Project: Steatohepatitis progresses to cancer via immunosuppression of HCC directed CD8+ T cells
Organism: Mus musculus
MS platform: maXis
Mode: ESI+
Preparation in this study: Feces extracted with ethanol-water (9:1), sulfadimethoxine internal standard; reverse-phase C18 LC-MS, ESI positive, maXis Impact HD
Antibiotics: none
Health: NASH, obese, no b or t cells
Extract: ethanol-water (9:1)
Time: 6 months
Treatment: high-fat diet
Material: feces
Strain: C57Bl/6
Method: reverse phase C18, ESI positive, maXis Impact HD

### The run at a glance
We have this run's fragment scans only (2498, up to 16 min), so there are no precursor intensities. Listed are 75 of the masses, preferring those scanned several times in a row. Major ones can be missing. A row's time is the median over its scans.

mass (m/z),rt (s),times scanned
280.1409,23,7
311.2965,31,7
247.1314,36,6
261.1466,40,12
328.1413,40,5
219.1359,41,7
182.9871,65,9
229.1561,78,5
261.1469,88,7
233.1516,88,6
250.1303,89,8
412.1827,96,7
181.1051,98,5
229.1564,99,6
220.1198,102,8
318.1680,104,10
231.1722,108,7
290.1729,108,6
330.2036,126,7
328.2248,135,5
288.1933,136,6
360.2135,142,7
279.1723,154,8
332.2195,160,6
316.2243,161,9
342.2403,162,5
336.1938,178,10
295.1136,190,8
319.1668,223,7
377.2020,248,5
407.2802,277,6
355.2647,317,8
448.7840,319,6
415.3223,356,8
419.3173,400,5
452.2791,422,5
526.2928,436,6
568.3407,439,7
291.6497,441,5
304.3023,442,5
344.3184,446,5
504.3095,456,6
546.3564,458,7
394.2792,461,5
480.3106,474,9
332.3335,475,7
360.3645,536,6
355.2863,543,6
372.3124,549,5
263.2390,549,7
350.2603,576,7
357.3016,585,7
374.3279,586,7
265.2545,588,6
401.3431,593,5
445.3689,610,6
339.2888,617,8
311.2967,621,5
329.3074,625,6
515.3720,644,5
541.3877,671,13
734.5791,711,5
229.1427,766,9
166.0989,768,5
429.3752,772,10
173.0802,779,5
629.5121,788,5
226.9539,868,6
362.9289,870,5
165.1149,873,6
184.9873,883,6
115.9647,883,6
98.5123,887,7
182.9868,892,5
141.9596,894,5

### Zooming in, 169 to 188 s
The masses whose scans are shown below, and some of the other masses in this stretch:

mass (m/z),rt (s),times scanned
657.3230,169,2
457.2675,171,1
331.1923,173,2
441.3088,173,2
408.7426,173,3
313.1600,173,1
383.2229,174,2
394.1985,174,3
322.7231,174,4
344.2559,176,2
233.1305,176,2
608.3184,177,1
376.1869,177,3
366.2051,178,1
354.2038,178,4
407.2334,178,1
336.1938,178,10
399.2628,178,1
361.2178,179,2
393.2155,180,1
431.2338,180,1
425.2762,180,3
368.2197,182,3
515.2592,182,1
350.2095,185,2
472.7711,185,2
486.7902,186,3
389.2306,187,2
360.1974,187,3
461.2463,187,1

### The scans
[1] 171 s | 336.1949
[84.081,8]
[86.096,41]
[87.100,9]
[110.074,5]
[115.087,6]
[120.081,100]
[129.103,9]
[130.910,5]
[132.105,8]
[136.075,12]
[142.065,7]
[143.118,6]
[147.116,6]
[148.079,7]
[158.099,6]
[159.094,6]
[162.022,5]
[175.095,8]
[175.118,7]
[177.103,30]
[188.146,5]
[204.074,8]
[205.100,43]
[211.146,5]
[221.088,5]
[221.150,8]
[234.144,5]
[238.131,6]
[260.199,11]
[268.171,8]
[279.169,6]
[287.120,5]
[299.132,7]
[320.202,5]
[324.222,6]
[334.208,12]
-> Ion C17H26N3O4+, likely [M+H]+ of C17H25N3O4; structure open.
Ranked candidates for C17H25N3O4 [M+H]+: Gly-Phe-Leu, CC(C)CC(NC(=O)C(Cc1ccccc1)NC(=O)CN)C(=O)O (19%); Gly-Phe-Ile, CCC(C)C(NC(=O)C(Cc1ccccc1)NC(=O)CN)C(=O)O (9%); none of these (72%)
Peak formulas, by exact mass: 84.081 = C5H10N+; 86.096 = C5H12N+; 115.087 = C5H11N2O+; 120.081 = C8H10N+; 129.103 = C6H13N2O+; 136.075 = C8H10NO+; 142.065 = C10H8N+; 143.118 = C7H15N2O+; 147.116 = C11H15+; 159.094 = C10H11N2+; 177.103 = C10H13N2O+; 205.100 = C11H13N2O2+; 211.146 = C11H19N2O2+; 221.150 = C9H21N2O4+; 234.144 = C9H20N3O4+; 279.169 = C15H23N2O3+ loss of C2H3NO

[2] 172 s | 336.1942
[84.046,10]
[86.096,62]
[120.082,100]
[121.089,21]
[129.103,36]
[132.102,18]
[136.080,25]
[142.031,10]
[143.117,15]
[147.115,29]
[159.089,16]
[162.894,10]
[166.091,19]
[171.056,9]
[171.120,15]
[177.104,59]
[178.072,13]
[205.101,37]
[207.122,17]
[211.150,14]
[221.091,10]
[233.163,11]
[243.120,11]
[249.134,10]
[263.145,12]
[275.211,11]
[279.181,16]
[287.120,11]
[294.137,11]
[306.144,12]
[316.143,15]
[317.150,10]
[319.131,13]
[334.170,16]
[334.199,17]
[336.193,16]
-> Ion C17H26N3O4+, likely [M+H]+ of C17H25N3O4; structure open. A better scan would help confirm this.
Peak formulas, by exact mass: 84.046 = C4H6NO+; 86.096 = C5H12N+; 120.082 = C8H10N+; 129.103 = C6H13N2O+; 132.102 = C6H14NO2+; 171.056 = C10H7N2O+; 177.104 = C10H13N2O+; 205.101 = C16H13+; 211.150 = C16H19+; 221.091 = C11H13N2O3+; 306.144 = C15H20N3O4+ loss of C2H6; 336.193 = precursor

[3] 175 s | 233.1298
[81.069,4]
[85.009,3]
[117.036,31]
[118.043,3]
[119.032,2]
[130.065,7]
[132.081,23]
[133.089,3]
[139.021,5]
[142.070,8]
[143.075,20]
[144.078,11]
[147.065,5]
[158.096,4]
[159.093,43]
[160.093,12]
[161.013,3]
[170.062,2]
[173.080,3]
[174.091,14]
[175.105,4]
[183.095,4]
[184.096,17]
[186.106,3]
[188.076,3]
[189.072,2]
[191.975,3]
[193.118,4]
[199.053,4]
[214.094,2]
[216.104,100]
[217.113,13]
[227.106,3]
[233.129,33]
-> Tentatively Tryptophan ethyl ester, CCOC(=O)C(N)Cc1c[nH]c2ccccc12 (C13H16N2O2, [M+H]+).
Ranked candidates for C13H16N2O2 [M+H]+: Tryptophan ethyl ester, CCOC(=O)C(N)Cc1c[nH]c2ccccc12 (63%); none of these (37%)
Peak formulas, by exact mass: 130.065 = C9H8N+; 132.081 = C9H10N+; 159.093 = C10H11N2+ loss of C3H6O2; 174.091 = C11H12NO+ loss of C2H5NO; 216.104 = C13H14NO2+ loss of NH3; 233.129 = precursor

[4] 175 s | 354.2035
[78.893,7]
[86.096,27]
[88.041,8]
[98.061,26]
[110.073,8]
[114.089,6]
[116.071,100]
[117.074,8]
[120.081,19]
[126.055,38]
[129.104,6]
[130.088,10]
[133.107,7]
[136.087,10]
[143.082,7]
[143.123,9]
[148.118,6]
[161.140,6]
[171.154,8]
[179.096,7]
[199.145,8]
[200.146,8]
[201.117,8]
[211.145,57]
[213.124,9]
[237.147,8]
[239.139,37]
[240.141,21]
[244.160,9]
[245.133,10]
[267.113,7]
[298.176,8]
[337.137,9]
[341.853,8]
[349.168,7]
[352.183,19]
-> Ion C17H28N3O5+, likely [M+H]+ of C17H27N3O5; structure open.
Ranked candidates for C17H27N3O5 [M+H]+: CCC(C)C(NC(=O)C1CCCN1C=O)C(=O)N1CCCC1C(=O)O (in silico) (12%); CC(C)CC(NC(=O)C1CCCN1C=O)C(=O)N1CCCC1C(=O)O (in silico) (6%); none of these (82%)
Peak formulas, by exact mass: 86.096 = C5H12N+; 88.041 = C3H6NO2+; 98.061 = C5H8NO+; 116.071 = C5H10NO2+; 120.081 = C8H10N+; 126.055 = C6H8NO2+; 129.104 = C6H13N2O+; 130.088 = C6H12NO2+; 136.087 = C7H10N3+; 143.082 = C6H11N2O2+; 199.145 = C10H19N2O2+; 200.146 = C14H18N+; 211.145 = C11H19N2O2+; 213.124 = C10H17N2O3+; 237.147 = C9H21N2O5+; 239.139 = C12H19N2O3+; 240.141 = C16H18NO+; 298.176 = C14H24N3O4+ loss of C3H4O

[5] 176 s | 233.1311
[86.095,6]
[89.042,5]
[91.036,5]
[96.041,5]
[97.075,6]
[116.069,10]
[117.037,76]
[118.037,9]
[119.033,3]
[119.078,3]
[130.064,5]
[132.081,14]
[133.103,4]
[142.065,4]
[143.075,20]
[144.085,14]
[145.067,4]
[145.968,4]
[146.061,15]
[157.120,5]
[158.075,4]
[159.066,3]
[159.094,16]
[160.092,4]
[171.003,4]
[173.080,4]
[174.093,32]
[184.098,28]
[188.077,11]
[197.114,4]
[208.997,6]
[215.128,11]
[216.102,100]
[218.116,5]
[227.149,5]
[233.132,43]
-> Composition C13H17N2O2+; not identified further. A better scan would help confirm this.

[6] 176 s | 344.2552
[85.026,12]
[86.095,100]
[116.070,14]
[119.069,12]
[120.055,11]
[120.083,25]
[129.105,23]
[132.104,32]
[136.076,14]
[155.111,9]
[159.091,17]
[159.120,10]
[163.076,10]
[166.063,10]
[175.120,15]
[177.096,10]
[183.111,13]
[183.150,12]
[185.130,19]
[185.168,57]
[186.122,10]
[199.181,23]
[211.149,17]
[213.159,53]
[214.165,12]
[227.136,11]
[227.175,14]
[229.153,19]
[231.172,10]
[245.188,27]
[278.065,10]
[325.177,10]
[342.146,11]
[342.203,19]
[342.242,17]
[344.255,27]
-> Tentative composition C17H34N3O4+. A better scan would help confirm this.
Ranked candidates for C17H33N3O4 [M+H]+: Ile-Val-Ile, CCC(C)C(N)C(=O)NC(C(=O)NC(C(=O)O)C(C)CC)C(C)C (14%); Leu-Val-Ile, CCC(C)C(NC(=O)C(NC(=O)C(N)CC(C)C)C(C)C)C(=O)O (5%); Leu-Val-Leu, CC(C)CC(N)C(=O)NC(C(=O)NC(CC(C)C)C(=O)O)C(C)C (4%); Val-Ile-Ile, CCC(C)C(NC(=O)C(NC(=O)C(N)C(C)C)C(C)CC)C(=O)O (4%); Ile-Val-Leu, CCC(C)C(N)C(=O)NC(C(=O)NC(CC(C)C)C(=O)O)C(C)C (3%); none of these (70%)
Peak formulas, by exact mass: 116.070 = C5H10NO2+; 120.055 = C6H6N3+; 132.104 = C6H14NO2+; 136.076 = C8H10NO+; 159.091 = C10H11N2+; 163.076 = C10H11O2+; 166.063 = C7H8N3O2+; 183.150 = C10H19N2O+; 185.130 = C9H17N2O2+; 185.168 = C10H21N2O+; 199.181 = C11H23N2O+; 211.149 = C16H19+; 213.159 = C11H21N2O2+; 227.175 = C12H23N2O2+; 231.172 = C11H23N2O3+; 245.188 = C12H25N2O3+ loss of C5H9NO; 344.255 = precursor

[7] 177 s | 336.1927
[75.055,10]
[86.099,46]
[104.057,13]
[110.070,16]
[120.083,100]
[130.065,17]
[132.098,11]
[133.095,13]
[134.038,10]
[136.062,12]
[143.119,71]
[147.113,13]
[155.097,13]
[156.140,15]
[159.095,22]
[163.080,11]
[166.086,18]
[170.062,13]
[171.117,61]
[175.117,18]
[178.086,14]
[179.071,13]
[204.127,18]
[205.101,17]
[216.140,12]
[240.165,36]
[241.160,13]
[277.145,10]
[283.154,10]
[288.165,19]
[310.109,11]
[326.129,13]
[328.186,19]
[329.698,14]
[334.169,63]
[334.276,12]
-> Tentative composition C17H26N3O4+.

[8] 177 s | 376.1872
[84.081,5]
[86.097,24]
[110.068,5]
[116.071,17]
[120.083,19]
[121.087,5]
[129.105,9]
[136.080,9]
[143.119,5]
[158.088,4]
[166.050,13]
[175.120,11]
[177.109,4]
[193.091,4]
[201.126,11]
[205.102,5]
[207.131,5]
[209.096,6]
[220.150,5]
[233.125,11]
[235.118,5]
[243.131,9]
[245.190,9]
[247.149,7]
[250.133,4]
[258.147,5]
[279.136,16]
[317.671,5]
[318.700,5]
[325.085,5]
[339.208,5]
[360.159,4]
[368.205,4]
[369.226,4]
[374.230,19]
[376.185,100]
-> Elutes with scan 4, and together they fit one molecule, C17H27N3O5, as [M+H]+ there and [M+Na]+ here. Going by this scan only: Ion C19H26N3O5+, likely [M+H]+ of C19H25N3O5; structure open. A better scan would help confirm this.
Peak formulas, by exact mass: 84.081 = C5H10N+; 86.097 = C5H12N+; 116.071 = C5H10NO2+; 120.083 = C8H10N+; 143.119 = C7H15N2O+; 166.050 = C8H8NO3+; 201.126 = C9H17N2O3+; 205.102 = C16H13+; 209.096 = C15H13O+; 258.147 = C11H20N3O4+; 279.136 = C14H19N2O4+ loss of C5H7NO; 360.159 = C18H22N3O5+ loss of CH4; 376.185 = precursor

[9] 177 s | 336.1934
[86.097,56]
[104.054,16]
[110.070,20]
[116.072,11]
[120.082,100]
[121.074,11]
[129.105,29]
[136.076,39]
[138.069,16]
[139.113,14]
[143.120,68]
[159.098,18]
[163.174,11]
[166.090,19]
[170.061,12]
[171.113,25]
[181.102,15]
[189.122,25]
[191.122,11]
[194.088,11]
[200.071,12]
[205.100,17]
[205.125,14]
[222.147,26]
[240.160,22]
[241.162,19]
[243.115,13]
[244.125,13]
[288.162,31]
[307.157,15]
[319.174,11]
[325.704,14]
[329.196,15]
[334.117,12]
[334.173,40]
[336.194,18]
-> Tentative composition C17H26N3O4+.
Ranked candidates for C17H25N3O4 [M+H]+: Gly-Leu-Phe, CC(C)CC(NC(=O)CN)C(=O)NC(Cc1ccccc1)C(=O)O (22%); Leu-Gly-Phe, CC(C)CC(N)C(=O)NCC(=O)NC(Cc1ccccc1)C(=O)O (6%); none of these (72%)
Peak formulas, by exact mass: 86.097 = C5H12N+; 110.070 = C5H8N3+; 116.072 = C5H10NO2+; 120.082 = C8H10N+; 136.076 = C8H10NO+; 139.113 = C9H15O+; 143.120 = C7H15N2O+; 170.061 = C11H8NO+; 171.113 = C8H15N2O2+; 181.102 = C14H13+; 205.100 = C16H13+; 205.125 = C13H17O2+; 222.147 = C8H20N3O4+; 240.160 = C13H22NO3+ loss of C4H4N2O; 243.115 = C14H15N2O2+; 336.194 = precursor

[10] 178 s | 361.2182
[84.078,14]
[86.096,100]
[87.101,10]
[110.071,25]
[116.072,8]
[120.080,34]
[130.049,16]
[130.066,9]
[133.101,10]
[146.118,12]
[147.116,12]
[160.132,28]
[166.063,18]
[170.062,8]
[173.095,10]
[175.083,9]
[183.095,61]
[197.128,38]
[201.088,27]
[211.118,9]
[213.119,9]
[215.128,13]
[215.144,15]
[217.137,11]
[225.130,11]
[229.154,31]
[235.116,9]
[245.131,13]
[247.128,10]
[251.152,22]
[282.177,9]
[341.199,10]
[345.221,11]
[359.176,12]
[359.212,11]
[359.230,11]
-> Fragments with one fitting formula: 130.066 C9H8N+, 116.072 C5H10NO2+, 86.096 C5H12N+. Commonly read as 86.096 (leucine or isoleucine immonium), though other structures fit. Formula: undetermined. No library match.

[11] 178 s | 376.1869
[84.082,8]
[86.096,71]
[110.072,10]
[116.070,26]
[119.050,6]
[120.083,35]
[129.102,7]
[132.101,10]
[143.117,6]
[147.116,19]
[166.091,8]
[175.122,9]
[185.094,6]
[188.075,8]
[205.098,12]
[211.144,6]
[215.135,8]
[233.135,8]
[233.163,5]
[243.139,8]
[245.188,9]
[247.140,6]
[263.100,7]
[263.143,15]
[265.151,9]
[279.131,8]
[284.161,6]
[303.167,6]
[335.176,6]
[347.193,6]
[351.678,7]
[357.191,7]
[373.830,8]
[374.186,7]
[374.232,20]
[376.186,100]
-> Appears at about the same time as scan 4, and the two masses fit one molecule, C17H27N3O5, as [M+H]+ there and [M+Na]+ here. Without that clue: Ion C19H26N3O5+, likely [M+H]+ of C19H25N3O5; structure open. A better scan would help confirm this.
Peak formulas, by exact mass: 84.082 = C5H10N+; 86.096 = C5H12N+; 110.072 = C5H8N3+; 116.070 = C5H10NO2+; 119.050 = C8H7O+; 129.102 = C6H13N2O+; 185.094 = C8H13N2O3+; 205.098 = C11H13N2O2+; 211.144 = C11H19N2O2+; 233.135 = C18H17+; 243.139 = C16H19O2+; 284.161 = C13H22N3O4+ loss of C6H4O; 376.186 = precursor

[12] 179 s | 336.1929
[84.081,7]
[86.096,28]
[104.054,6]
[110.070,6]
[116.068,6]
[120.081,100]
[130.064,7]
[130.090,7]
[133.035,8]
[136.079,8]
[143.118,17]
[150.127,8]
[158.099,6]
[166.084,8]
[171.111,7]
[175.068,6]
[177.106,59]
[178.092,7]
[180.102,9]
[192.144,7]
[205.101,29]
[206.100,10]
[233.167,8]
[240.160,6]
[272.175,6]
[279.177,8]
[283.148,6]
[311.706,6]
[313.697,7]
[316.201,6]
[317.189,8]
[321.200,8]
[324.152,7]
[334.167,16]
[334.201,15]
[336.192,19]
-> Tentative composition C17H26N3O4+.
Ranked candidates for C17H25N3O4 [M+H]+: Phe-Gly-Leu, CC(C)CC(NC(=O)CNC(=O)C(N)Cc1ccccc1)C(=O)O (14%); Gly-Leu-Phe, CC(C)CC(NC(=O)CN)C(=O)NC(Cc1ccccc1)C(=O)O (9%); Leu-Gly-Phe, CC(C)CC(N)C(=O)NCC(=O)NC(Cc1ccccc1)C(=O)O (8%); Gly-Phe-Leu, CC(C)CC(NC(=O)C(Cc1ccccc1)NC(=O)CN)C(=O)O (6%); Ile-Gly-Phe, CCC(C)C(N)C(=O)NCC(=O)NC(Cc1ccccc1)C(=O)O (4%); none of these (59%)
Peak formulas, by exact mass: 84.081 = C5H10N+; 86.096 = C5H12N+; 110.070 = C5H8N3+; 120.081 = C8H10N+; 143.118 = C7H15N2O+; 150.127 = C10H16N+; 158.099 = C11H12N+; 166.084 = C4H12N3O4+; 180.102 = C10H14NO2+; 205.101 = C16H13+; 233.167 = C14H21N2O+; 240.160 = C13H22NO3+ loss of C4H4N2O; 272.175 = C16H22N3O+ loss of CH2O2 + H2O; 336.192 = precursor

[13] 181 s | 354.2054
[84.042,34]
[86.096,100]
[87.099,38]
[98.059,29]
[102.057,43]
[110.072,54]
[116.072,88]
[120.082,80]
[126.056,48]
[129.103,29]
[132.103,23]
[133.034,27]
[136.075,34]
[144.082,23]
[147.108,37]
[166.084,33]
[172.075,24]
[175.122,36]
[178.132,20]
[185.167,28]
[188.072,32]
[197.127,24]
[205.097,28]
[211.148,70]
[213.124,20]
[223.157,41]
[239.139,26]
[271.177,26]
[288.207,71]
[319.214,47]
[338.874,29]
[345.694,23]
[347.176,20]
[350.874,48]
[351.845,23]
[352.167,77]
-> Ion C17H28N3O5+, likely [M+H]+ of C17H27N3O5; structure open. A better scan would help confirm this.
Peak formulas, by exact mass: 86.096 = C5H12N+; 98.059 = C5H8NO+; 110.072 = C5H8N3+; 116.072 = C5H10NO2+; 120.082 = C8H10N+; 126.056 = C6H8NO2+; 129.103 = C6H13N2O+; 132.103 = C6H14NO2+; 136.075 = C8H10NO+; 144.082 = C10H10N+; 166.084 = C4H12N3O4+; 175.122 = C11H15N2+; 185.167 = C10H21N2O+; 188.072 = C11H10NO2+; 205.097 = C11H13N2O2+; 211.148 = C16H19+; 213.124 = C10H17N2O3+; 223.157 = C10H23O5+; 239.139 = C12H19N2O3+

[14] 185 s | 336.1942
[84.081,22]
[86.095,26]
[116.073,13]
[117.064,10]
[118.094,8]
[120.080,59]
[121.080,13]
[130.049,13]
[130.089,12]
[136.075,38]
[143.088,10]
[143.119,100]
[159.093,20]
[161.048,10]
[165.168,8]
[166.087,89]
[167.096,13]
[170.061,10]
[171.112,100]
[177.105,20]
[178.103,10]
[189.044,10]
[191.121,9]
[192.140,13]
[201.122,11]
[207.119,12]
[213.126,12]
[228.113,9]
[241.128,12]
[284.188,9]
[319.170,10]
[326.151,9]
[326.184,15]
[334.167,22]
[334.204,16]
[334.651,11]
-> Tentative composition C17H26N3O4+.
Ranked candidates for C17H25N3O4 [M+H]+: Gly-Leu-Phe, CC(C)CC(NC(=O)CN)C(=O)NC(Cc1ccccc1)C(=O)O (32%); Ala-Val-Phe, CC(N)C(=O)NC(C(=O)NC(Cc1ccccc1)C(=O)O)C(C)C (5%); Leu-Gly-Phe, CC(C)CC(N)C(=O)NCC(=O)NC(Cc1ccccc1)C(=O)O (4%); none of these (59%)
Peak formulas, by exact mass: 84.081 = C5H10N+; 120.080 = C8H10N+; 143.088 = C11H11+; 143.119 = C7H15N2O+; 159.093 = C10H11N2+; 166.087 = C9H12NO2+; 170.061 = C11H8NO+; 171.112 = C8H15N2O2+; 177.105 = C10H13N2O+; 191.121 = C11H15N2O+; 192.140 = C12H18NO+; 207.119 = C16H15+; 213.126 = C10H17N2O3+; 319.170 = C17H23N2O4+ loss of NH3

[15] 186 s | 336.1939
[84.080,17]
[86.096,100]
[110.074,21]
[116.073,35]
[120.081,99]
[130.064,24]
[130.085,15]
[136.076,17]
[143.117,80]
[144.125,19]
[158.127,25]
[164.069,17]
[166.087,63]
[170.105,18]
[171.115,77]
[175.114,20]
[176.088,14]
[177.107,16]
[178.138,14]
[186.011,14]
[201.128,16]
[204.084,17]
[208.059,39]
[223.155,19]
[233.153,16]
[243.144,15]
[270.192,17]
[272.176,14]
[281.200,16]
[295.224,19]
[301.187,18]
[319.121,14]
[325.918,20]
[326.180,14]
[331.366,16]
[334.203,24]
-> Tentative composition C17H26N3O4+.
Ranked candidates for C17H25N3O4 [M+H]+: Gly-Leu-Phe, CC(C)CC(NC(=O)CN)C(=O)NC(Cc1ccccc1)C(=O)O (37%); Leu-Gly-Phe, CC(C)CC(N)C(=O)NCC(=O)NC(Cc1ccccc1)C(=O)O (6%); none of these (57%)
Peak formulas, by exact mass: 84.080 = C5H10N+; 86.096 = C5H12N+; 116.073 = C5H10NO2+; 120.081 = C8H10N+; 130.064 = C9H8N+; 136.076 = C8H10NO+; 166.087 = C9H12NO2+; 171.115 = C8H15N2O2+; 175.114 = C12H15O+; 201.128 = C14H17O+; 272.176 = C16H22N3O+ loss of CH2O2 + H2O

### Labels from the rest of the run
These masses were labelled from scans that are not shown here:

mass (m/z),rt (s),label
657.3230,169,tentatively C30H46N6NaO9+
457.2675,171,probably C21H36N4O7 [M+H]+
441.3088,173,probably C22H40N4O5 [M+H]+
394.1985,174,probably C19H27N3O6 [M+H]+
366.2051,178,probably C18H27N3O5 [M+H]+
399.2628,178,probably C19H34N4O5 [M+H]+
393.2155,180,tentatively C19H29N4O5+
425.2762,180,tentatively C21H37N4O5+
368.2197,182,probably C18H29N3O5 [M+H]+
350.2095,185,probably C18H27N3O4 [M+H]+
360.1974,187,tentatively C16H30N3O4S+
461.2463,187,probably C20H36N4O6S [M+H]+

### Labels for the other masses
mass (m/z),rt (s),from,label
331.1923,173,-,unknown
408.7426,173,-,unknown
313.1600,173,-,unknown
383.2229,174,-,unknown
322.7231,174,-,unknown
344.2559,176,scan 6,tentatively C17H34N3O4+
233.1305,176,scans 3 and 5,"tentatively Tryptophan ethyl ester, C13H16N2O2 [M+H]+"
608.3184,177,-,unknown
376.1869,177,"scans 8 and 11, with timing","probably C19H25N3O5 [M+H]+, though it may just be [M+Na]+ of the molecule that gives 354.2038 (C17H27N3O5)"
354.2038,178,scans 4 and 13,probably C17H27N3O5 [M+H]+
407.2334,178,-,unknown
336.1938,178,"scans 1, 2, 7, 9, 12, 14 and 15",probably C17H25N3O4 [M+H]+
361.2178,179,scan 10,unknown
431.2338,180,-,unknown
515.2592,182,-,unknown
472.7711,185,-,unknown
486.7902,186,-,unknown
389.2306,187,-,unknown